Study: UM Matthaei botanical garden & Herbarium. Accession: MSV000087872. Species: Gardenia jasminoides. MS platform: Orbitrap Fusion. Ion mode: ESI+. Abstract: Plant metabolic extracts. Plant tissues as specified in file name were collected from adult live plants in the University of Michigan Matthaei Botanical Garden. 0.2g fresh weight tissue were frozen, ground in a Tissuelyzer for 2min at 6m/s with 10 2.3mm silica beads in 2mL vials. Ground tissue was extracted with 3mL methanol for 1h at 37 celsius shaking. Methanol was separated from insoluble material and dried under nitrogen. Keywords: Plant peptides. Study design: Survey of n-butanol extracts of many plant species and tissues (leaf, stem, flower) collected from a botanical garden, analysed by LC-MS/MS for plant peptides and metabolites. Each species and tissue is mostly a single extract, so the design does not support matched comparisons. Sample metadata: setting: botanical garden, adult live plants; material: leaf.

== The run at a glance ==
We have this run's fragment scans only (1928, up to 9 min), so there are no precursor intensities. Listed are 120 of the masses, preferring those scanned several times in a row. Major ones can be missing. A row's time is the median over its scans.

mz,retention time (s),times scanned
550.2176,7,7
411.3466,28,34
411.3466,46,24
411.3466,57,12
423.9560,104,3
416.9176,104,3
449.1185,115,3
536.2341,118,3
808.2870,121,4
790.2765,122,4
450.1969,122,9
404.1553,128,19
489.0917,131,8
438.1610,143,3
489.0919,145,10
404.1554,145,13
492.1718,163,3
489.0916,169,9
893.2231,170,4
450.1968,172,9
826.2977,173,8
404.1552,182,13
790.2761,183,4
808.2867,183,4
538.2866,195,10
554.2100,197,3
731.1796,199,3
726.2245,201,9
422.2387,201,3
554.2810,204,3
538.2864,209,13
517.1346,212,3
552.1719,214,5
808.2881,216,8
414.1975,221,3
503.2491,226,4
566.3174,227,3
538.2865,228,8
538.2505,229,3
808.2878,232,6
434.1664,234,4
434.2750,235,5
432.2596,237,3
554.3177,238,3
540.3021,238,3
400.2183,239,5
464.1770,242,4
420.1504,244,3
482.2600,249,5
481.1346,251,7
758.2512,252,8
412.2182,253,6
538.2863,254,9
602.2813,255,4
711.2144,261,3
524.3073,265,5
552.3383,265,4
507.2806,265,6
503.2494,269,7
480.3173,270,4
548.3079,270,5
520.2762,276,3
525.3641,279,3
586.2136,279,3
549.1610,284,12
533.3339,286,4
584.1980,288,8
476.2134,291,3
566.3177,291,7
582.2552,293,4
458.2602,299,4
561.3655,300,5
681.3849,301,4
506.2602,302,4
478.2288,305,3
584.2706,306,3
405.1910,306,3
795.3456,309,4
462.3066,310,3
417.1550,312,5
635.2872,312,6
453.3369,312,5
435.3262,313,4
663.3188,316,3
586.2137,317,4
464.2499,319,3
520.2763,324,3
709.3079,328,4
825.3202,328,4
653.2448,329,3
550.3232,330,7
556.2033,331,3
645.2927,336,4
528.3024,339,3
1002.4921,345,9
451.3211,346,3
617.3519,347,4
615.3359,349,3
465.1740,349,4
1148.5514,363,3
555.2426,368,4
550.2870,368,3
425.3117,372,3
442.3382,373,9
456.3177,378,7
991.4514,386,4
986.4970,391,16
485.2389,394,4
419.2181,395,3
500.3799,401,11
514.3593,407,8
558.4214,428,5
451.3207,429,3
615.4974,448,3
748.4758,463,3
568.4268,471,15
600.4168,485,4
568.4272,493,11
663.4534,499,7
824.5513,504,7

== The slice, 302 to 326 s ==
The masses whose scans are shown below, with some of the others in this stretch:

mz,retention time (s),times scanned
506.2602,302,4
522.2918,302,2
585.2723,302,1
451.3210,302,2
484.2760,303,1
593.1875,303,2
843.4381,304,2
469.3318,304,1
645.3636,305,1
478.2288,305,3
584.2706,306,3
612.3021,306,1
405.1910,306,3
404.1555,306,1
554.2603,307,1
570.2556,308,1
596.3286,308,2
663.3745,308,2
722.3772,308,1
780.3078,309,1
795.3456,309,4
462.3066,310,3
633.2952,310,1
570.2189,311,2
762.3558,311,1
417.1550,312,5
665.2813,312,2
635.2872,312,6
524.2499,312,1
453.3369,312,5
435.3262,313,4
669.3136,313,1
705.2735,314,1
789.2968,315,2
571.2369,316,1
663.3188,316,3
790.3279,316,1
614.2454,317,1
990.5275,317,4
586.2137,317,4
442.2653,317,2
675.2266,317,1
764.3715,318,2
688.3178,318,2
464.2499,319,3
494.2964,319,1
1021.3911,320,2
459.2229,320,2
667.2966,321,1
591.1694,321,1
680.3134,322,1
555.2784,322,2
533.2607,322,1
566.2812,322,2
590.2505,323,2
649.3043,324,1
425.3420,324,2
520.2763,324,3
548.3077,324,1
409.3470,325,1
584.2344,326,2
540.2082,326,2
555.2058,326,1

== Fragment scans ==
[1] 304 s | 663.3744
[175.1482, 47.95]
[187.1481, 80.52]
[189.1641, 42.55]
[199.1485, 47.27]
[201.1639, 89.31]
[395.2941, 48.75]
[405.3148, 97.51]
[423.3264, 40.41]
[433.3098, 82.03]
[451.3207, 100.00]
The ion is C36H55O11+. (p = 1.00).
Peak assignments: m/z 175.1482 C13H19+; m/z 187.1481 C14H19+; m/z 189.1641 C14H21+; m/z 199.1485 C15H19+; m/z 201.1639 C15H21+; m/z 395.2941 C27H39O2+; m/z 405.3148 C29H41O+; m/z 423.3264 C29H43O2+; m/z 433.3098 C30H41O2+; m/z 451.3207 C30H43O3+

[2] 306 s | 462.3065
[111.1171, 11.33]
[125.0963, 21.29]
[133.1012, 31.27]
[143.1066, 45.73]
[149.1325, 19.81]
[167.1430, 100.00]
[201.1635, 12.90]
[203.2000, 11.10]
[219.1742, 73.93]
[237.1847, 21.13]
C23H44NO8+; most likely C23H40O8 as [M+NH4]+. No structure assigned. (p = 0.81).
Peak assignments: m/z 111.1171 C8H15+; m/z 125.0963 C8H13O+; m/z 133.1012 C10H13+; m/z 143.1066 C8H15O2+; m/z 149.1325 C11H17+; m/z 167.1430 C11H19O+; m/z 201.1635 C15H21+; m/z 203.2000 C12H27O2+; m/z 219.1742 C15H23O+; m/z 237.1847 C15H25O2+

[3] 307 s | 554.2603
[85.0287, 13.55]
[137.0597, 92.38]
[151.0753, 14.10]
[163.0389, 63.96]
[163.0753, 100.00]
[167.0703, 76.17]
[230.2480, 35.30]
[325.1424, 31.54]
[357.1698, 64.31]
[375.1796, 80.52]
The ion is C27H40NO11+. (p = 1.00). Likely class: Lignan glycosides.
Peak assignments: m/z 85.0287 C4H5O2+; m/z 137.0597 C8H9O2+; m/z 151.0753 C9H11O2+; m/z 163.0389 C9H7O3+; m/z 163.0753 C10H11O2+; m/z 167.0703 C9H11O3+; m/z 230.2480 C14H32NO+; m/z 357.1698 C21H25O5+; m/z 375.1796 C21H27O6+

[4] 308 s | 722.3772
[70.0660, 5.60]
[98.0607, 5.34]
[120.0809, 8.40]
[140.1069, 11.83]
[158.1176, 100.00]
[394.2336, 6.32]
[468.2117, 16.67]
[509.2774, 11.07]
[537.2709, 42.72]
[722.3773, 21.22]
Tentative composition C38H52N5O9+. (p = 0.59).
Peak assignments: m/z 70.0660 C4H8N+; m/z 98.0607 C5H8NO+; m/z 120.0809 C8H10N+; m/z 140.1069 C8H14NO+; m/z 158.1176 C8H16NO2+; m/z 394.2336 C20H32N3O5+; m/z 468.2117 C25H30N3O6+; m/z 537.2709 C29H37N4O6+; m/z 722.3773 C38H52N5O9+ precursor

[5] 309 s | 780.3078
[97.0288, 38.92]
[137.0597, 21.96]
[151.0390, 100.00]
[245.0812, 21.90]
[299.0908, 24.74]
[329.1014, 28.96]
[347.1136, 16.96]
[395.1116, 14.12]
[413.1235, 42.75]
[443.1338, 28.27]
Tentative composition C37H50NO17+. (p = 0.51).
Peak assignments: m/z 97.0288 C5H5O2+; m/z 137.0597 C8H9O2+; m/z 151.0390 C8H7O3+; m/z 245.0812 C14H13O4+; m/z 299.0908 C17H15O5+; m/z 329.1014 C18H17O6+; m/z 347.1136 C18H19O7+; m/z 395.1116 C22H19O7+; m/z 413.1235 C22H21O8+; m/z 443.1338 C23H23O9+

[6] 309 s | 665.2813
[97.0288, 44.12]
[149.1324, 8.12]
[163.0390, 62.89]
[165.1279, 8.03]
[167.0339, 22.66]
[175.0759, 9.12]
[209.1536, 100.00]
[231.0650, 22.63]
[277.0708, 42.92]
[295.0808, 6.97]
Ranked ion formulas (unconfirmed): C33H45O14+, score 0.84. If right, neutral C33H44O14, [M+H]+. Assuming C33H45O14+: peaks explained: 295.0808 C14H15O7+, 277.0708 C14H13O6+, 231.0650 C13H11O4+, 209.1536 C13H21O2+, 175.0759 C11H11O2+, 167.0339 C8H7O4+, 165.1279 C11H17O+, 163.0390 C9H7O3+, 149.1324 C11H17+, 97.0288 C5H5O2+. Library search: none.

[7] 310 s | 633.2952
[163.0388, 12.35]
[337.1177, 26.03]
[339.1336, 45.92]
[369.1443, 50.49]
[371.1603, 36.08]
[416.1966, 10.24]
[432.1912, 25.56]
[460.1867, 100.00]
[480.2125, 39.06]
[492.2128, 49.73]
Ranked ion formulas (unconfirmed): C35H47NaO7P+, score 0.36. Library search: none.

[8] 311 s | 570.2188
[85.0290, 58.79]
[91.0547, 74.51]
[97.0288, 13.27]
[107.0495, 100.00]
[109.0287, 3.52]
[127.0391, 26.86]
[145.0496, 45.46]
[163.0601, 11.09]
Tentatively O=C(OCc1ccccc1)c1ccccc1OC1OC(COC2OC(CO)C(O)C(O)C2O)C(O)C(O)C1O or a related isomer (C26H32O13, [M+NH4]+). (p = 0.52).
Ranked candidates for C26H32O13 [M+NH4]+: O=C(OCc1ccccc1)c1ccccc1OC1OC(COC2OC(CO)C(O)C(O)C2O)C(O)C(O)C1O 0.18; other 0.82
Peak assignments: m/z 85.0290 C4H5O2+; m/z 91.0547 C7H7+; m/z 97.0288 C5H5O2+; m/z 107.0495 C7H7O+; m/z 127.0391 C6H7O3+; m/z 145.0496 C6H9O4+; m/z 163.0601 C6H11O5+

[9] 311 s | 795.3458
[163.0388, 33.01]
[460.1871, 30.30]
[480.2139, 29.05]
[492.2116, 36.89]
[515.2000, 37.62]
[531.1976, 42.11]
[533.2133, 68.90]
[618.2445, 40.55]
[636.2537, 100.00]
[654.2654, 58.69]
No formula scored well. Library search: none.

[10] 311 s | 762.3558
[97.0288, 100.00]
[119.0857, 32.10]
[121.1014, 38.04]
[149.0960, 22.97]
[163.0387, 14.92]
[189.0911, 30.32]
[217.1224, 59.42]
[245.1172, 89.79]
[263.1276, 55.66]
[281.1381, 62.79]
C35H56NO17+; most likely C35H52O17 as [M+NH4]+. No structure assigned. (p = 0.77).
Peak assignments: m/z 97.0288 C5H5O2+; m/z 119.0857 C9H11+; m/z 121.1014 C9H13+; m/z 149.0960 C10H13O+; m/z 163.0387 C9H7O3+; m/z 189.0911 C12H13O2+; m/z 217.1224 C14H17O2+; m/z 245.1172 C15H17O3+; m/z 263.1276 C15H19O4+; m/z 281.1381 C15H21O5+

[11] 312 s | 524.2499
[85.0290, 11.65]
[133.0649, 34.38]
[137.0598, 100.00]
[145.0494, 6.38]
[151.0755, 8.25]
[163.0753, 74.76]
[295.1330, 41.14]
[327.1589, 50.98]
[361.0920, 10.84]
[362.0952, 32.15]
C26H38NO10+; most likely C26H34O10 as [M+NH4]+. No structure assigned. (p = 0.96).
Peak assignments: m/z 85.0290 C4H5O2+; m/z 133.0649 C9H9O+; m/z 137.0598 C8H9O2+; m/z 145.0494 C6H9O4+; m/z 151.0755 C9H11O2+; m/z 163.0753 C10H11O2+; m/z 327.1589 C20H23O4+

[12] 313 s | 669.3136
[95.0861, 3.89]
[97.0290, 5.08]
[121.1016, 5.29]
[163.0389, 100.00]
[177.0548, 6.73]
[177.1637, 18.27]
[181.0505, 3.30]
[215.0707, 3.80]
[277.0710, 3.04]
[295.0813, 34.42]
Low-mass fragments fit 121.1016 C9H13+, 97.0290 C5H5O2+. Ranked ion formulas (unconfirmed): C33H49O14+, score 0.48. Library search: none.

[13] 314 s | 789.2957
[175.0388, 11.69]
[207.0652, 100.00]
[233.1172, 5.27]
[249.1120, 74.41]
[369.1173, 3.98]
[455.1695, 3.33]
C39H49O17+; most likely C39H48O17 as [M+H]+. No structure assigned. (p = 0.99). Likely class: Lignan glycosides.
Ranked candidates for C39H48O17 [M+H]+: COc1cc(C=CC(=O)OCC2OC(OCC3C(CO)Cc4cc(OC)c(O)c(OC)c4C3c3cc(OC)c(O)c(OC)c3)C(O)C(O)C2O)cc(OC)c1O 0.48; COc1cc(C=CC(=O)OCC2OC(OCC3C(Cc4cc(OC)c(O)c(OC)c4)COC3c3cc(OC)c(O)c(OC)c3)C(O)C(O)C2O)cc(OC)c1O 0.06; COc1cc(C=CC(=O)OCC2OC(OCC3C(OC)Cc4cc(OC)c(O)c(OC)c4C3c3cc(OC)c(O)c(OC)c3)C(O)C(O)C2O)cc(OC)c1O 0.06; other 0.40
Peak assignments: m/z 175.0388 C10H7O3+; m/z 207.0652 C11H11O4+; m/z 233.1172 C14H17O3+; m/z 249.1120 C14H17O4+

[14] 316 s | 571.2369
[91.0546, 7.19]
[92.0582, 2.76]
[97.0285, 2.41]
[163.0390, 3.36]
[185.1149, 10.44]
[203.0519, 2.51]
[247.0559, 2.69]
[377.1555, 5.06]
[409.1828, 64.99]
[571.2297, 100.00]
Neutral losses: C6H10O5 to 409.1828. Low-mass fragments fit 91.0546 C7H7+. No formula scored well. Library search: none.

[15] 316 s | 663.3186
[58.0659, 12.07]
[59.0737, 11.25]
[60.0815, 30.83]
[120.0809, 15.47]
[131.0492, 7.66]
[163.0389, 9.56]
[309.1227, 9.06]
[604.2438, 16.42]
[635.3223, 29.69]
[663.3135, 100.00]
Neutral losses: CO to 635.3223, C3H9N to 604.2438. Low-mass fragments fit 120.0809 C8H10N+. No formula scored well. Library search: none.

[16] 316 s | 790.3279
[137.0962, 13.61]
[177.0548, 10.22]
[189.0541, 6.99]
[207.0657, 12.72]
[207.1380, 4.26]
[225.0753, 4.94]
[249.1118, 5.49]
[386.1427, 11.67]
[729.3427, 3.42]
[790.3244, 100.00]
Tentative composition C39H52NO16+. A better scan would help confirm this. (p = 0.76).
Peak assignments: m/z 137.0962 C9H13O+; m/z 177.0548 C10H9O3+; m/z 189.0541 C11H9O3+; m/z 207.0657 C11H11O4+; m/z 207.1380 C13H19O2+; m/z 225.0753 C11H13O5+; m/z 249.1118 C14H17O4+; m/z 790.3244 C39H52NO16+ precursor

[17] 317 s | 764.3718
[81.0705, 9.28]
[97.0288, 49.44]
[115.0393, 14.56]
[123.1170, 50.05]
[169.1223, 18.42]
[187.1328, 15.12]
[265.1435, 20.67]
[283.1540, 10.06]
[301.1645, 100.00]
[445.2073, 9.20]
Tentative composition C35H58NO17+. (p = 0.51).
Peak assignments: m/z 81.0705 C6H9+; m/z 97.0288 C5H5O2+; m/z 115.0393 C5H7O3+; m/z 123.1170 C9H15+; m/z 169.1223 C10H17O2+; m/z 187.1328 C10H19O3+; m/z 265.1435 C15H21O4+; m/z 283.1540 C15H23O5+; m/z 301.1645 C15H25O6+; m/z 445.2073 C21H33O10+

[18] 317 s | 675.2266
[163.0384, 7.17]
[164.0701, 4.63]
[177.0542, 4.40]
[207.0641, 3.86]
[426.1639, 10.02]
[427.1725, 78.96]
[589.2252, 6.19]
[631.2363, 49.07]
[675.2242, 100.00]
C31H40NaO15+; most likely C31H40O15 as [M+Na]+. No structure assigned. (p = 0.97). Likely class: Lignan glycosides.
Peak assignments: m/z 163.0384 C9H7O3+; m/z 177.0542 C10H9O3+; m/z 426.1639 C22H27NaO7+•; m/z 427.1725 C22H28NaO7+; m/z 589.2252 C28H38NaO12+ loss of C3H2O3; m/z 631.2363 C30H40NaO13+ loss of CO2; m/z 675.2242 C31H40NaO15+ precursor

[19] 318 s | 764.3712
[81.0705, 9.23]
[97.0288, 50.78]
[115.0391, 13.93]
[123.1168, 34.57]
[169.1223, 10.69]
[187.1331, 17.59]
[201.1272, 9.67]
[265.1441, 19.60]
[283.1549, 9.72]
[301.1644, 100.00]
Tentative composition C35H58NO17+. (p = 0.51).
Peak assignments: m/z 81.0705 C6H9+; m/z 97.0288 C5H5O2+; m/z 115.0391 C5H7O3+; m/z 123.1168 C9H15+; m/z 169.1223 C10H17O2+; m/z 187.1331 C10H19O3+; m/z 201.1272 C14H17O+; m/z 265.1441 C15H21O4+; m/z 283.1549 C15H23O5+; m/z 301.1644 C15H25O6+

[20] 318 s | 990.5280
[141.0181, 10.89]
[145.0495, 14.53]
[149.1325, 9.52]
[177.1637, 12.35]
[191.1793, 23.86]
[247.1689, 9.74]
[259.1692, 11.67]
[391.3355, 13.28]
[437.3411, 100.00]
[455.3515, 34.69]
Tentatively CC1(C)CCC2(C(=O)OC3OC(CO)C(O)C(O)C3O)CCC3(C)C(=CCC4C5(C)CCC(OC6OC(C(=O)O)C(O)C(O)C6OC6OC(CO)C(O)C(O)C6O)C(C)(CO)C5CCC43C)C2C1 or a related isomer (C48H76O20, [M+NH4]+). (p = 0.52). Likely class: Prenol lipids.
Ranked candidates for C48H76O20 [M+NH4]+: CC1(C)CCC2(C(=O)OC3OC(CO)C(O)C(O)C3O)CCC3(C)C(=CCC4C5(C)CCC(OC6OC(C(=O)O)C(O)C(O)C6OC6OC(CO)C(O)C(O)C6O)C(C)(CO)C5CCC43C)C2C1 0.10; CC1(C)CCC2(C(=O)OC3OC(CO)C(O)C(O)C3O)CCC3(C)C(=CCC4C5(C)CCC(OC6OC(C(=O)O)C(O)C(OC7OC(CO)C(O)C(O)C7O)C6O)C(C)(CO)C5CCC43C)C2C1 0.03; other 0.87
Peak assignments: m/z 141.0181 C6H5O4+; m/z 145.0495 C6H9O4+; m/z 149.1325 C11H17+; m/z 177.1637 C13H21+; m/z 191.1793 C14H23+; m/z 247.1689 C16H23O2+; m/z 259.1692 C17H23O2+; m/z 391.3355 C29H43+; m/z 437.3411 C30H45O2+; m/z 455.3515 C30H47O3+

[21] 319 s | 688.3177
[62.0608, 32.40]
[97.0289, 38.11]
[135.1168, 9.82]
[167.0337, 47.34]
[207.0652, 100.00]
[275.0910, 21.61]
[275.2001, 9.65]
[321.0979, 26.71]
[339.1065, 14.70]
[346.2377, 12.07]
Tentative composition C32H50NO15+. (p = 0.51).
Peak assignments: m/z 97.0289 C5H5O2+; m/z 135.1168 C10H15+; m/z 167.0337 C8H7O4+; m/z 207.0652 C11H11O4+; m/z 275.0910 C15H15O5+; m/z 275.2001 C18H27O2+; m/z 321.0979 C16H17O7+; m/z 339.1065 C16H19O8+; m/z 346.2377 C21H32NO3+

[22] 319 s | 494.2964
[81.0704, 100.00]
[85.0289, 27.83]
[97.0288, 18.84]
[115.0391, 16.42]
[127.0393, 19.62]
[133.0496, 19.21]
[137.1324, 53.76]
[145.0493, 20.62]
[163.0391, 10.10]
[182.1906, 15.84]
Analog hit: Linalyl beta-vicianoside | C=CC(C)(CCC=C(C)C)OC1OC(COC2OCC(O)C(O)C2O)C(O)C(O)C1O | [M+NH4]+ | delta +28.0313 | +C2H4. (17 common, 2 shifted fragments) Formula C23H40O10, [M+NH4]+. The formula is firmer than the structure.
Peak assignments: m/z 81.0704 C6H9+; m/z 85.0289 C4H5O2+; m/z 97.0288 C5H5O2+; m/z 115.0391 C5H7O3+; m/z 127.0393 C6H7O3+; m/z 133.0496 C5H9O4+; m/z 137.1324 C10H17+; m/z 145.0493 C6H9O4+; m/z 182.1906 C12H24N+

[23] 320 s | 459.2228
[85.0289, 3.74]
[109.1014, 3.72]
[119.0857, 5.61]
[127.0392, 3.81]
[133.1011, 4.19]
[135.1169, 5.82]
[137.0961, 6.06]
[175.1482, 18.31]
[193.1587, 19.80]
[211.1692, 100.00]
Tentatively CC1=CC(=O)CC(C)(C)C1CCC(C)OC1OC(COC(=O)CC(=O)O)C(O)C(O)C1O or a related isomer (C22H34O10, [M+H]+). (p = 0.68). Likely class: Fatty Acyls.
Peak assignments: m/z 119.0857 C9H11+; m/z 133.1011 C10H13+; m/z 135.1169 C10H15+; m/z 137.0961 C9H13O+; m/z 175.1482 C13H19+; m/z 193.1587 C13H21O+; m/z 211.1692 C13H23O2+

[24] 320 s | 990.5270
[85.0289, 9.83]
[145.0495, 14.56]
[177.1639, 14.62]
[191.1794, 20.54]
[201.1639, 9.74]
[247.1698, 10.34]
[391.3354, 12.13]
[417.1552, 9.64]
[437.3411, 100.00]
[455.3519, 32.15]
Tentatively CC1(C)CCC2(C(=O)OC3OC(CO)C(O)C(O)C3O)CCC3(C)C(=CCC4C5(C)CCC(OC6OC(C(=O)O)C(O)C(O)C6OC6OC(CO)C(O)C(O)C6O)C(C)(CO)C5CCC43C)C2C1 or a related isomer (C48H76O20, [M+NH4]+). (p = 0.52). Likely class: Prenol lipids.
Ranked candidates for C48H76O20 [M+NH4]+: CC1(C)CCC2(C(=O)OC3OC(CO)C(O)C(O)C3O)CCC3(C)C(=CCC4C5(C)CCC(OC6OC(C(=O)O)C(O)C(O)C6OC6OC(CO)C(O)C(O)C6O)C(C)(CO)C5CCC43C)C2C1 0.10; CC1(C)CCC2(C(=O)OC3OC(CO)C(O)C(O)C3O)CCC3(C)C(=CCC4C5(C)CCC(OC6OC(C(=O)O)C(O)C(OC7OC(CO)C(O)C(O)C7O)C6O)C(C)(CO)C5CCC43C)C2C1 0.03; other 0.87
Peak assignments: m/z 85.0289 C4H5O2+; m/z 145.0495 C6H9O4+; m/z 177.1639 C13H21+; m/z 191.1794 C14H23+; m/z 201.1639 C15H21+; m/z 247.1698 C16H23O2+; m/z 391.3354 C29H43+; m/z 417.1552 C22H25O8+; m/z 437.3411 C30H45O2+; m/z 455.3519 C30H47O3+

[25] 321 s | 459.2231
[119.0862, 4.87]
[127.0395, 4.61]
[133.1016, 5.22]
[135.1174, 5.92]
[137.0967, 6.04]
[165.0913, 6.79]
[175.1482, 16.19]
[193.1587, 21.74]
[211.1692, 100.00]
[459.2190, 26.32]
Tentatively CC1=CC(=O)CC(C)(C)C1CCC(C)OC1OC(COC(=O)CC(=O)O)C(O)C(O)C1O or a related isomer (C22H34O10, [M+H]+). (p = 0.67). Likely class: Fatty Acyls.
Peak assignments: m/z 119.0862 C9H11+; m/z 127.0395 C6H7O3+; m/z 133.1016 C10H13+; m/z 135.1174 C10H15+; m/z 137.0967 C9H13O+; m/z 165.0913 C10H13O2+; m/z 175.1482 C13H19+; m/z 193.1587 C13H21O+; m/z 211.1692 C13H23O2+; m/z 459.2190 C22H35O10+ precursor

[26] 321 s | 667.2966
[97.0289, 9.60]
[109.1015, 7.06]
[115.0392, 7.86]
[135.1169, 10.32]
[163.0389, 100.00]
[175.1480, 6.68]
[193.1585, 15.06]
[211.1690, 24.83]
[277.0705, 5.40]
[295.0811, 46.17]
The ion is C33H47O14+. (p = 0.99).
Peak assignments: m/z 97.0289 C5H5O2+; m/z 109.1015 C8H13+; m/z 115.0392 C5H7O3+; m/z 135.1169 C10H15+; m/z 163.0389 C9H7O3+; m/z 175.1480 C13H19+; m/z 193.1585 C13H21O+; m/z 211.1690 C13H23O2+; m/z 277.0705 C14H13O6+; m/z 295.0811 C14H15O7+

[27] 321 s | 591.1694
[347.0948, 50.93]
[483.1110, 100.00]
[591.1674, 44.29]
The ion is C26H32NaO14+. (p = 0.99).
Peak assignments: m/z 347.0948 C12H20NaO10+; m/z 483.1110 C19H24NaO13+; m/z 591.1674 C26H32NaO14+ precursor

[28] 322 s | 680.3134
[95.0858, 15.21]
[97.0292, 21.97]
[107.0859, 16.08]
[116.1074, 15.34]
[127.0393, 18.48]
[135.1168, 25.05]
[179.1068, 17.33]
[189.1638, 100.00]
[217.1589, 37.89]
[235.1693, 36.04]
Tentative composition C30H50NO16+. (p = 0.60).
Peak assignments: m/z 95.0858 C7H11+; m/z 97.0292 C5H5O2+; m/z 107.0859 C8H11+; m/z 116.1074 C6H14NO+; m/z 127.0393 C6H7O3+; m/z 135.1168 C10H15+; m/z 179.1068 C11H15O2+; m/z 189.1638 C14H21+; m/z 217.1589 C15H21O+; m/z 235.1693 C15H23O2+

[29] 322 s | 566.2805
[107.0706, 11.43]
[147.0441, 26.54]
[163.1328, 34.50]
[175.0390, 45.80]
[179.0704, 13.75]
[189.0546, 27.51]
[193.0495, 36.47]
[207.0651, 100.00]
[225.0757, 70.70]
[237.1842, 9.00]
C25H44NO13+; most likely C25H40O13 as [M+NH4]+. No structure assigned. (p = 0.99). Likely class: Prenol lipids.
Peak assignments: m/z 107.0706 C4H11O3+; m/z 147.0441 C9H7O2+; m/z 163.1328 C8H19O3+; m/z 175.0390 C10H7O3+; m/z 179.0704 C10H11O3+; m/z 189.0546 C11H9O3+; m/z 193.0495 C10H9O4+; m/z 207.0651 C11H11O4+; m/z 225.0757 C11H13O5+; m/z 237.1842 C15H25O2+

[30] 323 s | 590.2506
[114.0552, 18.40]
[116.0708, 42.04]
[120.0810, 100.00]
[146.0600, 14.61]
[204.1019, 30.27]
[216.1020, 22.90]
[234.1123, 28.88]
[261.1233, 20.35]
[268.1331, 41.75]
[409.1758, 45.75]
Tentative composition C32H36N3O8+. This ion alone may not settle the call. (p = 0.67).
Peak assignments: m/z 114.0552 C5H8NO2+; m/z 116.0708 C5H10NO2+; m/z 120.0810 C8H10N+; m/z 146.0600 C9H8NO+; m/z 204.1019 C12H14NO2+; m/z 216.1020 C13H14NO2+; m/z 234.1123 C13H16NO3+; m/z 261.1233 C14H17N2O3+; m/z 268.1331 C17H18NO2+; m/z 409.1758 C23H25N2O5+

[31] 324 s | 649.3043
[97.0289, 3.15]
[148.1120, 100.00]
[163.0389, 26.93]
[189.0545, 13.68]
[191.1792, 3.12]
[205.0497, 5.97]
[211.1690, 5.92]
Low-mass fragments fit 148.1120 C10H14N+. No formula scored well. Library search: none.

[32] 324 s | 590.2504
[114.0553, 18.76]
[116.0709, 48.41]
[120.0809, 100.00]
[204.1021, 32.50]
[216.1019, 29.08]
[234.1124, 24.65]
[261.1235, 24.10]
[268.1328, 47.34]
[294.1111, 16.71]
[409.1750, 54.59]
Tentative composition C32H36N3O8+. This ion alone may not settle the call. (p = 0.76).
Peak assignments: m/z 114.0553 C5H8NO2+; m/z 116.0709 C5H10NO2+; m/z 120.0809 C8H10N+; m/z 204.1021 C12H14NO2+; m/z 216.1019 C13H14NO2+; m/z 234.1124 C13H16NO3+; m/z 261.1235 C14H17N2O3+; m/z 268.1328 C17H18NO2+; m/z 409.1750 C23H25N2O5+

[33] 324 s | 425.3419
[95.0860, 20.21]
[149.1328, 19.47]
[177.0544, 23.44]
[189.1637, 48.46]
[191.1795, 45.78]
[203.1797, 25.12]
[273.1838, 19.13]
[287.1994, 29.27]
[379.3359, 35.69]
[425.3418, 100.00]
The ion is C29H45O2+. (p = 1.00).
Ranked candidates for C29H46O3 [M+H-H2O]+: C=C(C)C1CCC2(C(=O)O)CCC3C(CCC4C3(C)CCC3C(C)(C)C(O)CCC34C)C12 0.09; CC1(C(=O)O)CCC2(C)CCC3C(=CCC4C3(C)CCC3C(C)(C)C(O)CCC34C)C2C1 0.06; other 0.85
Peak assignments: m/z 95.0860 C7H11+; m/z 149.1328 C11H17+; m/z 189.1637 C14H21+; m/z 191.1795 C14H23+; m/z 203.1797 C15H23+; m/z 379.3359 C28H43+ loss of CH2O2; m/z 425.3418 C29H45O2+ precursor

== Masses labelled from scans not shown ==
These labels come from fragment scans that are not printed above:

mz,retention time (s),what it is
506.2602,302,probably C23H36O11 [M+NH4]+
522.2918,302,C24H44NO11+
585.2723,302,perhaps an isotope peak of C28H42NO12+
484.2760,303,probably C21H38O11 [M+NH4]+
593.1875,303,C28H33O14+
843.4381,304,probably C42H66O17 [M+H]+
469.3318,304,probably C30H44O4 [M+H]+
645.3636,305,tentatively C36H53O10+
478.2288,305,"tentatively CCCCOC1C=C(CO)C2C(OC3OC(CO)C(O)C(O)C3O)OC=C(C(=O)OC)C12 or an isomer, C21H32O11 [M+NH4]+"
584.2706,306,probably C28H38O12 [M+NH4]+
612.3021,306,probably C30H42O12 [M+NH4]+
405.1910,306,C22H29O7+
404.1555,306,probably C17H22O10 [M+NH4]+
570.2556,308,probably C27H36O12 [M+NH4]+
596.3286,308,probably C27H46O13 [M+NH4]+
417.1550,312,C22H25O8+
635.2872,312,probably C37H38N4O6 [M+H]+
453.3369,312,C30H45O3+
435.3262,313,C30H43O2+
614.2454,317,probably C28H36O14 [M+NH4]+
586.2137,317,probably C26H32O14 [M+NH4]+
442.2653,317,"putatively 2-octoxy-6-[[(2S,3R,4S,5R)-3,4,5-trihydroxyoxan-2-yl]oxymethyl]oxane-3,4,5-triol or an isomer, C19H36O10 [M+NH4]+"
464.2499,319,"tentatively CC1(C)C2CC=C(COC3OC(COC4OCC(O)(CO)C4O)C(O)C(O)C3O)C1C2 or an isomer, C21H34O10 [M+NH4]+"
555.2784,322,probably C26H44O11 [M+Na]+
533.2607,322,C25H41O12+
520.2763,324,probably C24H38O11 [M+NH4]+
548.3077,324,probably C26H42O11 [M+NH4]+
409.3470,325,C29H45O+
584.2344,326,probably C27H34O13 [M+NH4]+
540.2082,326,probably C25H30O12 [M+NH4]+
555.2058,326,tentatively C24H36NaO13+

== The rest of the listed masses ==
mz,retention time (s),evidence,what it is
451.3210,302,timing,probably [M+H-H2O]+ of the molecule that gives 469.3318 (C30H44O4)
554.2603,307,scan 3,C27H40NO11+
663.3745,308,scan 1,C36H55O11+
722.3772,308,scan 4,tentatively C38H52N5O9+
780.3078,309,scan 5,tentatively C37H50NO17+
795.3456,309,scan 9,unknown
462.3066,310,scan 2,probably C23H40O8 [M+NH4]+
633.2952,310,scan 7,unknown
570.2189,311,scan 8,"tentatively O=C(OCc1ccccc1)c1ccccc1OC1OC(COC2OC(CO)C(O)C(O)C2O)C(O)C(O)C1O or an isomer, C26H32O13 [M+NH4]+"
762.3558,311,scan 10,probably C35H52O17 [M+NH4]+
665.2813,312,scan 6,unknown
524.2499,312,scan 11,probably C26H34O10 [M+NH4]+
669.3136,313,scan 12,unknown
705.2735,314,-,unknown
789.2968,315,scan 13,probably C39H48O17 [M+H]+
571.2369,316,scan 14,unknown
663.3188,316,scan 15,unknown
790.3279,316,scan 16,tentatively C39H52NO16+
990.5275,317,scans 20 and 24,"tentatively CC1(C)CCC2(C(=O)OC3OC(CO)C(O)C(O)C3O)CCC3(C)C(=CCC4C5(C)CCC(OC6OC(C(=O)O)C(O)C(O)C6OC6OC(CO)C(O)C(O)C6O)C(C)(CO)C5CCC43C)C2C1 or an isomer, C48H76O20 [M+NH4]+"
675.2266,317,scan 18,probably C31H40O15 [M+Na]+
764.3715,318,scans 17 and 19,tentatively C35H58NO17+
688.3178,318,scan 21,tentatively C32H50NO15+
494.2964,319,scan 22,probably C23H40O10 [M+NH4]+
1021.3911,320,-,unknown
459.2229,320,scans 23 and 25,"tentatively CC1=CC(=O)CC(C)(C)C1CCC(C)OC1OC(COC(=O)CC(=O)O)C(O)C(O)C1O or an isomer, C22H34O10 [M+H]+"
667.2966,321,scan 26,C33H47O14+
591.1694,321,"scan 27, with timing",probably [M+Na]+ of the molecule that gives 586.2137 (C26H32O14)
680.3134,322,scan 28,tentatively C30H50NO16+
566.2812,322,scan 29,probably C25H40O13 [M+NH4]+
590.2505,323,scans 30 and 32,tentatively C32H36N3O8+
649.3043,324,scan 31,unknown
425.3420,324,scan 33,C29H45O2+

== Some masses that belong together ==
- At 304 s, 2 masses probably come from one molecule, C30H44O4: 469.3318 [M+H]+ and 451.3210 [M+H-H2O]+.
- At 317 s, 2 masses probably come from one molecule, C26H32O14: 586.2137 [M+NH4]+ and 591.1694 [M+Na]+.